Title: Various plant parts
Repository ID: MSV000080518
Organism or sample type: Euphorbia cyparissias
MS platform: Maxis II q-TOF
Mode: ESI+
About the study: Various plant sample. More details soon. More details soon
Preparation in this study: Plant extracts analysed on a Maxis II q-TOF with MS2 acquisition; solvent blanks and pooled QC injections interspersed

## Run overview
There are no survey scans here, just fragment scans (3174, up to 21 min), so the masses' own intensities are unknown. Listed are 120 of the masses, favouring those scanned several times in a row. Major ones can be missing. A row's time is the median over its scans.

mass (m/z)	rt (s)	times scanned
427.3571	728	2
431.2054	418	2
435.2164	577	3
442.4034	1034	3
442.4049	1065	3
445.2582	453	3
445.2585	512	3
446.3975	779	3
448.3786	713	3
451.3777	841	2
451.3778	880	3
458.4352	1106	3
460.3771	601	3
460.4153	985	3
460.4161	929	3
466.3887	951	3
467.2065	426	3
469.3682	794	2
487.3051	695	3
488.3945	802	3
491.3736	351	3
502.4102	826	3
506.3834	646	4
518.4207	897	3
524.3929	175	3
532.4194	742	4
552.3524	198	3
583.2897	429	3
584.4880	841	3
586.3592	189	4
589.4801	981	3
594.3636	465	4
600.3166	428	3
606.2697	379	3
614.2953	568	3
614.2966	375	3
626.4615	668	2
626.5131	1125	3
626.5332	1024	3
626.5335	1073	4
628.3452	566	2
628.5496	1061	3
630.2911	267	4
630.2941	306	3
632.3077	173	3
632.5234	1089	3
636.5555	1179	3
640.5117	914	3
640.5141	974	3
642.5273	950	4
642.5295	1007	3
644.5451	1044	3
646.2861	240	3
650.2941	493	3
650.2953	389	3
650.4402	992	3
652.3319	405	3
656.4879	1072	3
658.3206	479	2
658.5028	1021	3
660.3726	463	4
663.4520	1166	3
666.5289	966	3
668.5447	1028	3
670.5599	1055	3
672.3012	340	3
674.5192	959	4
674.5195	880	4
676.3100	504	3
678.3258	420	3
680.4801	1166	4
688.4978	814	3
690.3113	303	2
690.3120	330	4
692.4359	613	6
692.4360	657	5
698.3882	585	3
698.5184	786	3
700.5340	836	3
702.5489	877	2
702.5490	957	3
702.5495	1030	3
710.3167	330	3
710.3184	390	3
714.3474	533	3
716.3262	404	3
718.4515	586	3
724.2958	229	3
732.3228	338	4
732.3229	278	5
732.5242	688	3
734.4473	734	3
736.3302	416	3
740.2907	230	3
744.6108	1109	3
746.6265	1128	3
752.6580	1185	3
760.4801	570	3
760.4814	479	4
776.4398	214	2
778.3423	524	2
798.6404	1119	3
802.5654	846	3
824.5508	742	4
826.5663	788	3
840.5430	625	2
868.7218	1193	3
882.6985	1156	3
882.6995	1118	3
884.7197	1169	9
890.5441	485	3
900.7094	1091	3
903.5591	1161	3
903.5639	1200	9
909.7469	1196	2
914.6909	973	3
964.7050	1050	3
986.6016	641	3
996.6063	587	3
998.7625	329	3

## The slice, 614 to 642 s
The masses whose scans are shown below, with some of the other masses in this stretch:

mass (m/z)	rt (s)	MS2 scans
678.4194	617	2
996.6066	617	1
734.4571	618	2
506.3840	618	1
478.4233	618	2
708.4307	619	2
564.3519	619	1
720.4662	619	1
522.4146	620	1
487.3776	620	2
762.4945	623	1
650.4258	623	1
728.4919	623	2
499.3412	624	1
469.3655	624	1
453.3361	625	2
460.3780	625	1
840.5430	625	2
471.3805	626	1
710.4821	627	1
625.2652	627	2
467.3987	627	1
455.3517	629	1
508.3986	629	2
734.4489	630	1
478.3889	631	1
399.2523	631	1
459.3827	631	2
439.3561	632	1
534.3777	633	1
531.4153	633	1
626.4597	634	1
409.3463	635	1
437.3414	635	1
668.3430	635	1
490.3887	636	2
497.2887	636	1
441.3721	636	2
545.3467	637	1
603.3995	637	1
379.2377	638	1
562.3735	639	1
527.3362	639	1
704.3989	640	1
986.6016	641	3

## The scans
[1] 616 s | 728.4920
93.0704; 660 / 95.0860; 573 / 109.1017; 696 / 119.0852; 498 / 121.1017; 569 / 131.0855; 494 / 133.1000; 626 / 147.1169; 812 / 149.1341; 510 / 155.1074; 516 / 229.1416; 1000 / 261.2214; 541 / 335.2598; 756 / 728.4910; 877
Tentative composition C39H70NO11+. A better scan would help confirm this.
Peak assignments:
  728.4910 = C39H70NO11+ (precursor)
  261.2214 = C18H29O+
  229.1416 = C12H21O4+
  155.1074 = C9H15O2+
  147.1169 = C11H15+
  131.0855 = C10H11+
  119.0852 = C9H11+
  109.1017 = C8H13+
  95.0860 = C7H11+
  93.0704 = C7H9+

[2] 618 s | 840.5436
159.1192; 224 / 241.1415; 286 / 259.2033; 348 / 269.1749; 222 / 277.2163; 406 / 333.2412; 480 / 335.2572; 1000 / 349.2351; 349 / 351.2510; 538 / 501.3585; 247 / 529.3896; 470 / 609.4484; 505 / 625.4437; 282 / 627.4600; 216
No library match. No formula scored well.

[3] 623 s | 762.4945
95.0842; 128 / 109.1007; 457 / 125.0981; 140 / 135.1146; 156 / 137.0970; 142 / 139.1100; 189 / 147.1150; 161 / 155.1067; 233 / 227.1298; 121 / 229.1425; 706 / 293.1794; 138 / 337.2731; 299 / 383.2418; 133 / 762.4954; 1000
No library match. No formula scored well.

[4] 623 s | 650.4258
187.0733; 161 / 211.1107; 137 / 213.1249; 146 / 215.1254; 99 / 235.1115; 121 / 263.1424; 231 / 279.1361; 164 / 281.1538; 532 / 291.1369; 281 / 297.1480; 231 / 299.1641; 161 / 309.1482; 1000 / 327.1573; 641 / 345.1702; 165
Tentative composition C36H60NO9+.
Peak assignments:
  345.1702 = C20H25O5+
  327.1573 = C20H23O4+
  309.1482 = C20H21O3+
  299.1641 = C19H23O3+
  297.1480 = C19H21O3+
  291.1369 = C20H19O2+
  281.1538 = C19H21O2+
  279.1361 = C19H19O2+
  263.1424 = C19H19O+
  235.1115 = C17H15O+
  215.1254 = C11H19O4+
  213.1249 = C15H17O+
  211.1107 = C15H15O+
  187.0733 = C12H11O2+

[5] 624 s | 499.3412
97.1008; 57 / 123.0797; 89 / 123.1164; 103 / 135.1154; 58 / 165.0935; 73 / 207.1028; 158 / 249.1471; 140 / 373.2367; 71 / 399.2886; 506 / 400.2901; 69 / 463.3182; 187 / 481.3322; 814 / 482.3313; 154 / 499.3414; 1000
Tentative composition C31H47O5+.
Peak assignments:
  499.3414 = C31H47O5+ (precursor)
  481.3322 = C31H45O4+
  463.3182 = C31H43O3+
  399.2886 = C26H39O3+
  373.2367 = C23H33O4+
  249.1471 = C15H21O3+
  207.1028 = C12H15O3+
  135.1154 = C10H15+
  123.1164 = C9H15+
  123.0797 = C8H11O+
  97.1008 = C7H13+

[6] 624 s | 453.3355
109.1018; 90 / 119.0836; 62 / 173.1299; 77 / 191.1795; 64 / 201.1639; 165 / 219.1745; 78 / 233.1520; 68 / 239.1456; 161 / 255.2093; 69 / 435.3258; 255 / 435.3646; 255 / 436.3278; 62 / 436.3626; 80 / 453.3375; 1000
Tentative composition C30H45O3+.
Peak assignments:
  453.3375 = C30H45O3+ (precursor)
  435.3258 = C30H43O2+
  255.2093 = C19H27+
  233.1520 = C15H21O2+
  219.1745 = C15H23O+
  201.1639 = C15H21+
  191.1795 = C14H23+
  119.0836 = C9H11+
  109.1018 = C8H13+

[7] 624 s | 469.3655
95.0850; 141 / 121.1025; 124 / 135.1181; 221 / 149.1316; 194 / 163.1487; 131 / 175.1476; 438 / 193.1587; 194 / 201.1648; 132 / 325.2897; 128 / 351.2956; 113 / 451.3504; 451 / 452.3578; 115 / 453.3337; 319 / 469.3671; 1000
Tentative composition C31H49O3+.
Peak assignments:
  469.3671 = C31H49O3+ (precursor)
  453.3337 = C30H45O3+
  325.2897 = C24H37+
  201.1648 = C15H21+
  193.1587 = C13H21O+
  175.1476 = C13H19+
  163.1487 = C12H19+
  149.1316 = C11H17+
  135.1181 = C10H15+
  95.0850 = C7H11+

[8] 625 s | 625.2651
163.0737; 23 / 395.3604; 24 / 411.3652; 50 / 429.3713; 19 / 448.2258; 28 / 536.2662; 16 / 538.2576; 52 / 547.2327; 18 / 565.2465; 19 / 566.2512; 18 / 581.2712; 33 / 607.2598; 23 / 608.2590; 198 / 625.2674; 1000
Tentative composition C35H37N4O7+.
Peak assignments:
  625.2674 = C35H37N4O7+ (precursor)
  607.2598 = C35H35N4O6+
  581.2712 = C34H37N4O5+
  565.2465 = C33H33N4O5+
  547.2327 = C33H31N4O4+

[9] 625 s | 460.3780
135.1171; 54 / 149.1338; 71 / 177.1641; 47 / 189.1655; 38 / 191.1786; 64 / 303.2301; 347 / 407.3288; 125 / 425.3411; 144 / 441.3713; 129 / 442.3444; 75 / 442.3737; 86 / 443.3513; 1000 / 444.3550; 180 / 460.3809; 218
Ion C29H50NO3+, likely [M+NH4]+ of C29H46O3; structure open.
Peak assignments:
  460.3809 = C29H50NO3+ (precursor)
  443.3513 = C29H47O3+
  425.3411 = C29H45O2+
  407.3288 = C29H43O+
  303.2301 = C20H31O2+
  191.1786 = C14H23+
  177.1641 = C13H21+
  149.1338 = C11H17+
  135.1171 = C10H15+

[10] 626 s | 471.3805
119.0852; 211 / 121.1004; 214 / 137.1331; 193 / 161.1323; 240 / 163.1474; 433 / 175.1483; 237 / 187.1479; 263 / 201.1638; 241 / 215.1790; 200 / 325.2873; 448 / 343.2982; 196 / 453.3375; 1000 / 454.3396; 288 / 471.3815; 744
Ion formula C31H51O3+; adduct and structure open. A better scan would help confirm this.
Peak assignments:
  471.3815 = C31H51O3+ (precursor)
  343.2982 = C24H39O+
  325.2873 = C24H37+
  215.1790 = C16H23+
  201.1638 = C15H21+
  187.1479 = C14H19+
  175.1483 = C13H19+
  163.1474 = C12H19+
  161.1323 = C12H17+
  137.1331 = C10H17+
  119.0852 = C9H11+

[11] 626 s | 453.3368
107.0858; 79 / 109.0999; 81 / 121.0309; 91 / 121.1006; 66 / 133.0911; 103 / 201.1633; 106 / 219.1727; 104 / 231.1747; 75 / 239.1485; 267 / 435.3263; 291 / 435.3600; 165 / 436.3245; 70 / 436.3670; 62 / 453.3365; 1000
Ion formula C30H45O3+; adduct and structure open.
Peak assignments:
  453.3365 = C30H45O3+ (precursor)
  435.3263 = C30H43O2+
  231.1747 = C16H23O+
  219.1727 = C15H23O+
  201.1633 = C15H21+
  109.0999 = C8H13+
  107.0858 = C8H11+

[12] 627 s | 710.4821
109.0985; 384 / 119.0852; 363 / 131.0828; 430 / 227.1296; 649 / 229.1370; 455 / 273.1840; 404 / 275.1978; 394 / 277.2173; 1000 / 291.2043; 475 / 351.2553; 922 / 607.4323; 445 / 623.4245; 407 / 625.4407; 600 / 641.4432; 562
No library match. No formula scored well.

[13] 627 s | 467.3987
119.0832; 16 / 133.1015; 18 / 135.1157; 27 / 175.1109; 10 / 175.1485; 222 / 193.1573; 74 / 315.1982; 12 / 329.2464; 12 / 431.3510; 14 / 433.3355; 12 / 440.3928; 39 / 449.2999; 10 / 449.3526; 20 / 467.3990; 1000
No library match. Candidate ion formulas, none certain: C31H51N2O+ 0.44.

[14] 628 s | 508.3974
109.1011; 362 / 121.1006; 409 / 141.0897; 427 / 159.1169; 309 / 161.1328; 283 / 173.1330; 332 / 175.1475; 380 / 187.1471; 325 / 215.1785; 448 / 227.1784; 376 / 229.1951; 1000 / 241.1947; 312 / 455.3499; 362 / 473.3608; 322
Ion C30H54NO5+, likely [M+NH4]+ of C30H50O5; structure open.
Peak assignments:
  473.3608 = C30H49O4+
  455.3499 = C30H47O3+
  241.1947 = C18H25+
  229.1951 = C17H25+
  227.1784 = C17H23+
  215.1785 = C16H23+
  187.1471 = C14H19+
  175.1475 = C13H19+
  173.1330 = C13H17+
  161.1328 = C12H17+
  159.1169 = C12H15+
  141.0897 = C8H13O2+
  109.1011 = C8H13+

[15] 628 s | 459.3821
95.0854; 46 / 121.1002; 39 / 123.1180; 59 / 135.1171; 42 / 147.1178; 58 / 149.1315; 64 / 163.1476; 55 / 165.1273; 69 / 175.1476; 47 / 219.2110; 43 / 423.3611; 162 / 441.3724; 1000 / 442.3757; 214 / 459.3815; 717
Ion C30H51O3+, likely [M+H]+ of C30H50O3; structure open.
Peak assignments:
  459.3815 = C30H51O3+ (precursor)
  441.3724 = C30H49O2+
  423.3611 = C30H47O+
  219.2110 = C16H27+
  175.1476 = C13H19+
  165.1273 = C11H17O+
  163.1476 = C12H19+
  149.1315 = C11H17+
  147.1178 = C11H15+
  135.1171 = C10H15+
  123.1180 = C9H15+
  95.0854 = C7H11+

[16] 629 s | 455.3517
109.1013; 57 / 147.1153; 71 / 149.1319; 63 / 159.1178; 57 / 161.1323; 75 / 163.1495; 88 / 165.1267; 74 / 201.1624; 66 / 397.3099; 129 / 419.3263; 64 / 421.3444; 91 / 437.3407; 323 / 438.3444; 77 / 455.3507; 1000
Ion C30H47O3+, likely [M+H]+ of C30H46O3; structure open.
Peak assignments:
  455.3507 = C30H47O3+ (precursor)
  437.3407 = C30H45O2+
  419.3263 = C30H43O+
  397.3099 = C27H41O2+
  201.1624 = C15H21+
  165.1267 = C11H17O+
  163.1495 = C12H19+
  161.1323 = C12H17+
  159.1178 = C12H15+
  149.1319 = C11H17+
  147.1153 = C11H15+
  109.1013 = C8H13+

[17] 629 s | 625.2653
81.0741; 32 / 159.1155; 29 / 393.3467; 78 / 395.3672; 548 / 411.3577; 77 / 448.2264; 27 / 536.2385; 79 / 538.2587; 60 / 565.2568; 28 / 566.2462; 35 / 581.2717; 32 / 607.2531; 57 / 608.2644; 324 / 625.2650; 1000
Tentative composition C35H37N4O7+. A better scan would help confirm this.

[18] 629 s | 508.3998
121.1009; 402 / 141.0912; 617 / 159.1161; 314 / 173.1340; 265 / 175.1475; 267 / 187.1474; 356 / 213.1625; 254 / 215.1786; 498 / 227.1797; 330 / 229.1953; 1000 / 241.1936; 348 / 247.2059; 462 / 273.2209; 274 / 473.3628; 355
Ion C30H54NO5+, likely [M+NH4]+ of C30H50O5; structure open.
Peak assignments:
  473.3628 = C30H49O4+
  273.2209 = C19H29O+
  247.2059 = C17H27O+
  241.1936 = C18H25+
  229.1953 = C17H25+
  227.1797 = C17H23+
  215.1786 = C16H23+
  213.1625 = C16H21+
  187.1474 = C14H19+
  175.1475 = C13H19+
  173.1340 = C13H17+
  159.1161 = C12H15+
  141.0912 = C8H13O2+

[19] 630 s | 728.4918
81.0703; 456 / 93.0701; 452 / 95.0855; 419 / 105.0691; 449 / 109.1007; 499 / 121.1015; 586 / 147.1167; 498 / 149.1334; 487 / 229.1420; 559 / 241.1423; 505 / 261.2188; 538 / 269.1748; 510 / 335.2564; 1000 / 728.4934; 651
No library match. Candidate ion formulas, none certain: C39H70NO11+ 0.12; C46H66NO6+ 0.08. By mass alone: 149.1334 C11H17+, 81.0703 C6H9+.

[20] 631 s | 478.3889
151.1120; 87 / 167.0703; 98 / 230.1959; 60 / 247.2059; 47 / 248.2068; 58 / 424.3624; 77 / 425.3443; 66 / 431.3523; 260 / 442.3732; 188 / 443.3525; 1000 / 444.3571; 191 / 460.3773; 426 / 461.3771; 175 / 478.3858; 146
Tentative composition C29H52NO4+.
Peak assignments:
  478.3858 = C29H52NO4+ (precursor)
  460.3773 = C29H50NO3+
  443.3525 = C29H47O3+
  431.3523 = C28H47O3+
  425.3443 = C29H45O2+
  247.2059 = C17H27O+
  167.0703 = C9H11O3+
  151.1120 = C10H15O+

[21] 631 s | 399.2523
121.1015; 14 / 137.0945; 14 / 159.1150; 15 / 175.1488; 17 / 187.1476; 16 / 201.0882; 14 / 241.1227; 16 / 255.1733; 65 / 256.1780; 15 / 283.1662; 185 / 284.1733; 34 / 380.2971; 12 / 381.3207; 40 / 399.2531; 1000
Tentative composition C25H35O4+.
Peak assignments:
  399.2531 = C25H35O4+ (precursor)
  283.1662 = C19H23O2+
  255.1733 = C18H23O+
  241.1227 = C16H17O2+
  201.0882 = C13H13O2+
  187.1476 = C14H19+
  175.1488 = C13H19+
  159.1150 = C12H15+
  137.0945 = C9H13O+

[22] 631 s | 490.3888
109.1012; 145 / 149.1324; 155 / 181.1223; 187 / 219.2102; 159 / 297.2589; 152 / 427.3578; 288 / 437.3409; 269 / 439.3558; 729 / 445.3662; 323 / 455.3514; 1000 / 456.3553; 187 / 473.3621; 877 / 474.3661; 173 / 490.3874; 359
Tentative composition C30H52NO4+.
Peak assignments:
  490.3874 = C30H52NO4+ (precursor)
  473.3621 = C30H49O4+
  455.3514 = C30H47O3+
  445.3662 = C29H49O3+
  437.3409 = C30H45O2+
  427.3578 = C29H47O2+
  297.2589 = C22H33+
  219.2102 = C16H27+
  181.1223 = C11H17O2+
  149.1324 = C11H17+
  109.1012 = C8H13+

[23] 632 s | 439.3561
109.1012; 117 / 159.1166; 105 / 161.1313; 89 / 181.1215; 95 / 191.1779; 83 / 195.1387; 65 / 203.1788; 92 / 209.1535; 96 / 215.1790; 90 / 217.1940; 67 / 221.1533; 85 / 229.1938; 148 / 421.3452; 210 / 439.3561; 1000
Ion formula C30H47O2+; adduct and structure open.
Peak assignments:
  439.3561 = C30H47O2+ (precursor)
  421.3452 = C30H45O+
  229.1938 = C17H25+
  221.1533 = C14H21O2+
  217.1940 = C16H25+
  215.1790 = C16H23+
  209.1535 = C13H21O2+
  203.1788 = C15H23+
  195.1387 = C12H19O2+
  191.1779 = C14H23+
  181.1215 = C11H17O2+
  161.1313 = C12H17+
  159.1166 = C12H15+
  109.1012 = C8H13+

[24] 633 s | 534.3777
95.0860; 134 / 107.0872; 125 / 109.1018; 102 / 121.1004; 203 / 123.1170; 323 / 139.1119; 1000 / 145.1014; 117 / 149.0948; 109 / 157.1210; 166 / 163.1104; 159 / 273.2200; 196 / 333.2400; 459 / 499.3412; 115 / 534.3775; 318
Ion C31H52NO6+, likely [M+NH4]+ of C31H48O6; structure open.
Peak assignments:
  534.3775 = C31H52NO6+ (precursor)
  499.3412 = C31H47O5+
  333.2400 = C21H33O3+
  273.2200 = C19H29O+
  163.1104 = C11H15O+
  157.1210 = C9H17O2+
  149.0948 = C10H13O+
  145.1014 = C11H13+
  139.1119 = C9H15O+
  123.1170 = C9H15+
  109.1018 = C8H13+
  95.0860 = C7H11+

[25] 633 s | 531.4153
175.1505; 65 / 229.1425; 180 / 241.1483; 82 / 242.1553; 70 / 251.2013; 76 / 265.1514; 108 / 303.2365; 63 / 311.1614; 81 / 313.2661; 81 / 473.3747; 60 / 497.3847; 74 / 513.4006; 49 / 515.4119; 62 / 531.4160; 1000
Tentative composition C32H55N2O4+. This ion alone may not settle the call.
Peak assignments:
  531.4160 = C32H55N2O4+ (precursor)
  513.4006 = C32H53N2O3+
  473.3747 = C29H49N2O3+
  313.2661 = C21H33N2+
  265.1514 = C14H21N2O3+
  251.2013 = C16H27O2+
  242.1553 = C16H20NO+
  229.1425 = C12H21O4+

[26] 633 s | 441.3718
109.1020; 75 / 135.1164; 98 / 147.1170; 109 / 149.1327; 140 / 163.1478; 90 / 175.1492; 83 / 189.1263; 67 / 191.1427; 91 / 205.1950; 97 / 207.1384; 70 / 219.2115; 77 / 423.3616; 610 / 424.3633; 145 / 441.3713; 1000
Ion formula C30H49O2+; adduct and structure open.
Peak assignments:
  441.3713 = C30H49O2+ (precursor)
  423.3616 = C30H47O+
  219.2115 = C16H27+
  207.1384 = C13H19O2+
  205.1950 = C15H25+
  191.1427 = C13H19O+
  189.1263 = C13H17O+
  175.1492 = C13H19+
  163.1478 = C12H19+
  149.1327 = C11H17+
  147.1170 = C11H15+
  135.1164 = C10H15+
  109.1020 = C8H13+

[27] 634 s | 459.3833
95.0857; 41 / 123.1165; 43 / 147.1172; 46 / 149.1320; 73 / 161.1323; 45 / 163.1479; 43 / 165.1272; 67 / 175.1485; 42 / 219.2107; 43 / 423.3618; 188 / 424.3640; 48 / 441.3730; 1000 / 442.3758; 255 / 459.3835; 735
Ion C30H51O3+, likely [M+H]+ of C30H50O3; structure open.
Peak assignments:
  459.3835 = C30H51O3+ (precursor)
  441.3730 = C30H49O2+
  423.3618 = C30H47O+
  219.2107 = C16H27+
  175.1485 = C13H19+
  165.1272 = C11H17O+
  163.1479 = C12H19+
  161.1323 = C12H17+
  149.1320 = C11H17+
  147.1172 = C11H15+
  123.1165 = C9H15+
  95.0857 = C7H11+

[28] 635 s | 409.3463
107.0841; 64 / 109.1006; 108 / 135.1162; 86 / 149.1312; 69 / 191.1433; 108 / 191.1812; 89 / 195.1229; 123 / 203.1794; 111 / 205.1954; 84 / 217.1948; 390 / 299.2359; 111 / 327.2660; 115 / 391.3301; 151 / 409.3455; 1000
Tentative composition C29H45O+.
Peak assignments:
  409.3455 = C29H45O+ (precursor)
  327.2660 = C23H35O+
  299.2359 = C21H31O+
  217.1948 = C16H25+
  205.1954 = C15H25+
  203.1794 = C15H23+
  191.1812 = C14H23+
  191.1433 = C13H19O+
  149.1312 = C11H17+
  135.1162 = C10H15+
  109.1006 = C8H13+
  107.0841 = C8H11+

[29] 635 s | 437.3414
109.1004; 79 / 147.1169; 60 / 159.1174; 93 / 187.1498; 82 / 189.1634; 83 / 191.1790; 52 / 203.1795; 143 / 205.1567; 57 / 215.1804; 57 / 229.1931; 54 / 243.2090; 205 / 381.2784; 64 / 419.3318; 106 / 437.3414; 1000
Tentative composition C30H45O2+.
Peak assignments:
  437.3414 = C30H45O2+ (precursor)
  419.3318 = C30H43O+
  381.2784 = C26H37O2+
  243.2090 = C18H27+
  229.1931 = C17H25+
  215.1804 = C16H23+
  205.1567 = C14H21O+
  203.1795 = C15H23+
  191.1790 = C14H23+
  189.1634 = C14H21+
  187.1498 = C14H19+
  159.1174 = C12H15+
  147.1169 = C11H15+
  109.1004 = C8H13+

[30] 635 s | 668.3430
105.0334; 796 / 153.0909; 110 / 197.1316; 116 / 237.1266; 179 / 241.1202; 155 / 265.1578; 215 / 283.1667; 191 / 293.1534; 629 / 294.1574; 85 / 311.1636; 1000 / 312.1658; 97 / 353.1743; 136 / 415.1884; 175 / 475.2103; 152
Tentative composition C37H50NO10+.
Peak assignments:
  475.2103 = C29H31O6+
  415.1884 = C27H27O4+
  353.1743 = C22H25O4+
  311.1636 = C20H23O3+
  293.1534 = C20H21O2+
  283.1667 = C19H23O2+
  265.1578 = C19H21O+
  241.1202 = C16H17O2+
  237.1266 = C17H17O+
  197.1316 = C15H17+
  153.0909 = C9H13O2+
  105.0334 = C7H5O+

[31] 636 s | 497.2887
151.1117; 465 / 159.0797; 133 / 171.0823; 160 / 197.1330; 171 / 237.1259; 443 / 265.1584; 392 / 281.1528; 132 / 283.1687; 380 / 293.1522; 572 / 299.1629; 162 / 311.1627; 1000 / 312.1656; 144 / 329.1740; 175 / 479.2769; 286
Ion formula C30H41O6+; adduct and structure open. Likely class: Prenol lipids.
Peak assignments:
  479.2769 = C30H39O5+
  329.1740 = C20H25O4+
  311.1627 = C20H23O3+
  299.1629 = C19H23O3+
  293.1522 = C20H21O2+
  283.1687 = C19H23O2+
  281.1528 = C19H21O2+
  265.1584 = C19H21O+
  237.1259 = C17H17O+
  197.1330 = C15H17+
  159.0797 = C11H11O+
  151.1117 = C10H15O+

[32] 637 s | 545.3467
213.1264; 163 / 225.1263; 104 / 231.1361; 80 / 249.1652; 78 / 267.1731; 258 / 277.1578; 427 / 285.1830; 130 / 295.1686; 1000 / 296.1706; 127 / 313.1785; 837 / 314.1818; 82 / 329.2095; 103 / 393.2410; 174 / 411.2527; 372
Ion C32H49O7+, likely [M+H]+ of C32H48O7; structure open.
Peak assignments:
  411.2527 = C26H35O4+
  329.2095 = C21H29O3+
  313.1785 = C20H25O3+
  295.1686 = C20H23O2+
  285.1830 = C19H25O2+
  277.1578 = C20H21O+
  267.1731 = C19H23O+
  249.1652 = C19H21+
  231.1361 = C15H19O2+
  225.1263 = C16H17O+
  213.1264 = C15H17O+

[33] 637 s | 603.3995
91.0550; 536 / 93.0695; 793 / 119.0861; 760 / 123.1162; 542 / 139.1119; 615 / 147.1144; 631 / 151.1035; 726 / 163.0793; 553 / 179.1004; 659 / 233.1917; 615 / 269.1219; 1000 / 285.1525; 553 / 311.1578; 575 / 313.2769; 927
Ion formula C34H55N2O7+; adduct and structure open. This ion alone may not settle the call.
Peak assignments:
  311.1578 = C15H23N2O5+
  233.1917 = C16H25O+
  179.1004 = C6H15N2O4+
  139.1119 = C9H15O+
  123.1162 = C9H15+
  119.0861 = C9H11+
  93.0695 = C7H9+
  91.0550 = C7H7+

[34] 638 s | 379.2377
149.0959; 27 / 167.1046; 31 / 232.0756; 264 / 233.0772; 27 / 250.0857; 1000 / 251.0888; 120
[M+NH4]+ of C24H27NO2; best candidate, uncertain: Octocrylene, CCCCC(CC)COC(=O)C(C#N)=C(c1ccccc1)c1ccccc1. Likely class: Benzene and substituted derivatives.
Structure candidates for C24H27NO2 [M+NH4]+, most likely first:
  Octocrylene, CCCCC(CC)COC(=O)C(C#N)=C(c1ccccc1)c1ccccc1 (64%)
  other (36%)
Peak assignments:
  250.0857 = C16H12NO2+

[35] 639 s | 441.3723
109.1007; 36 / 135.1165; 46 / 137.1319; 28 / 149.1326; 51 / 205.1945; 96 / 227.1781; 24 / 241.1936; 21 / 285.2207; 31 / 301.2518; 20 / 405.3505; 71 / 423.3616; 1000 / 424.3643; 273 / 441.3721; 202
Ion formula C30H49O2+; adduct and structure open. A better scan would help confirm this.
Structure candidates for C30H48O2 [M+H]+, most likely first:
  Soyaspongenol C, CC1(C)C=CC2(C)CCC3(C)C(=CCC4C5(C)CCC(O)C(C)(CO)C5CCC43C)C2C1 (24%)
  11-oxo-beta-amyrin, CC1(C)CCC2(C)CCC3(C)C(=CC(=O)C4C5(C)CCC(O)C(C)(C)C5CCC43C)C2C1 (3%)
  other (73%)
Peak assignments:
  441.3721 = C30H49O2+ (precursor)
  423.3616 = C30H47O+
  405.3505 = C30H45+
  205.1945 = C15H25+
  149.1326 = C11H17+
  135.1165 = C10H15+

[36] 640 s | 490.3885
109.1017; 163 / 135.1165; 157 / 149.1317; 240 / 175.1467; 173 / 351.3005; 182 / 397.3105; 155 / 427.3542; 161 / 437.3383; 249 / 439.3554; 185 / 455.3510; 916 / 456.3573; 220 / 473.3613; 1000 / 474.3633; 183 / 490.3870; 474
Tentative composition C30H52NO4+.
Peak assignments:
  490.3870 = C30H52NO4+ (precursor)
  473.3613 = C30H49O4+
  455.3510 = C30H47O3+
  437.3383 = C30H45O2+
  427.3542 = C29H47O2+
  397.3105 = C27H41O2+
  175.1467 = C13H19+
  149.1317 = C11H17+
  135.1165 = C10H15+
  109.1017 = C8H13+

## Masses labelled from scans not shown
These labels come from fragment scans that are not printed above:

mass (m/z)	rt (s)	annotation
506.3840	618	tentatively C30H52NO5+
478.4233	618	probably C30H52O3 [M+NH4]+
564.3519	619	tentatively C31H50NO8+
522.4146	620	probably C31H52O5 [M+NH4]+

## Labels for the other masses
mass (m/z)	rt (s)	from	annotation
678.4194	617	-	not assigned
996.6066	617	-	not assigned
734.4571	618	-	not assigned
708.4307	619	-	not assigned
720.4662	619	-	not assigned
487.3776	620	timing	probably [M+H-H2O]+ of the molecule that gives 522.4146 (C31H52O5)
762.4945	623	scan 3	not assigned
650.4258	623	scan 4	tentatively C36H60NO9+
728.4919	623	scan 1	tentatively C39H70NO11+
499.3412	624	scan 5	tentatively C31H47O5+
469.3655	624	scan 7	tentatively C31H49O3+
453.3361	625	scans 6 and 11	tentatively C30H45O3+
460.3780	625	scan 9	probably C29H46O3 [M+NH4]+
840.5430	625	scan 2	not assigned
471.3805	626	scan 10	probably C31H51O3+
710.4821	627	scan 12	not assigned
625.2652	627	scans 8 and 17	tentatively C35H37N4O7+
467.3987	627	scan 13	not assigned
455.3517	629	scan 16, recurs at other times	probably C30H46O3 [M+H]+ (perhaps background, or a peak's tail)
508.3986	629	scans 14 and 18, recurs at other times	probably C30H50O5 [M+NH4]+ (perhaps background, or a peak's tail)
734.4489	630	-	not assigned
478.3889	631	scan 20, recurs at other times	tentatively C29H52NO4+ (perhaps background, or a peak's tail)
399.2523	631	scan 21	tentatively C25H35O4+
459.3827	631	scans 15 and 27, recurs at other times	probably C30H50O3 [M+H]+ (perhaps background, or a peak's tail)
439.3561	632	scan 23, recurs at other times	C30H47O2+ (perhaps background, or a peak's tail)
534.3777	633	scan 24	probably C31H48O6 [M+NH4]+
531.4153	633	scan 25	tentatively C32H55N2O4+
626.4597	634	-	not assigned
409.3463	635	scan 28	tentatively C29H45O+
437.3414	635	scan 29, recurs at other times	tentatively C30H45O2+ (perhaps background, or a peak's tail)
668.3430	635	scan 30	tentatively C37H50NO10+
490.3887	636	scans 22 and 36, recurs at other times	tentatively C30H52NO4+ (perhaps background, or a peak's tail)
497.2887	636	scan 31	C30H41O6+
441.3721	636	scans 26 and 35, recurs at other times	C30H49O2+ (perhaps background, or a peak's tail)
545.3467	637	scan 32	probably C32H48O7 [M+H]+
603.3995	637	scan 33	probably C34H55N2O7+
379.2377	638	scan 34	tentatively Octocrylene, C24H27NO2 [M+NH4]+, usually a lab contaminant
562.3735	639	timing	probably [M+NH4]+ of the molecule that gives 545.3467 (C32H48O7)
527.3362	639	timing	probably [M+H-H2O]+ of the molecule that gives 545.3467 (C32H48O7)
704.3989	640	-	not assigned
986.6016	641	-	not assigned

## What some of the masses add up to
- At 620 s, 2 masses probably come from one molecule, C31H52O5: 522.4146 [M+NH4]+ and 487.3776 [M+H-H2O]+.
- At 637 s, 3 masses probably come from one molecule, C32H48O7: 545.3467 [M+H]+, 562.3735 [M+NH4]+ and 527.3362 [M+H-H2O]+.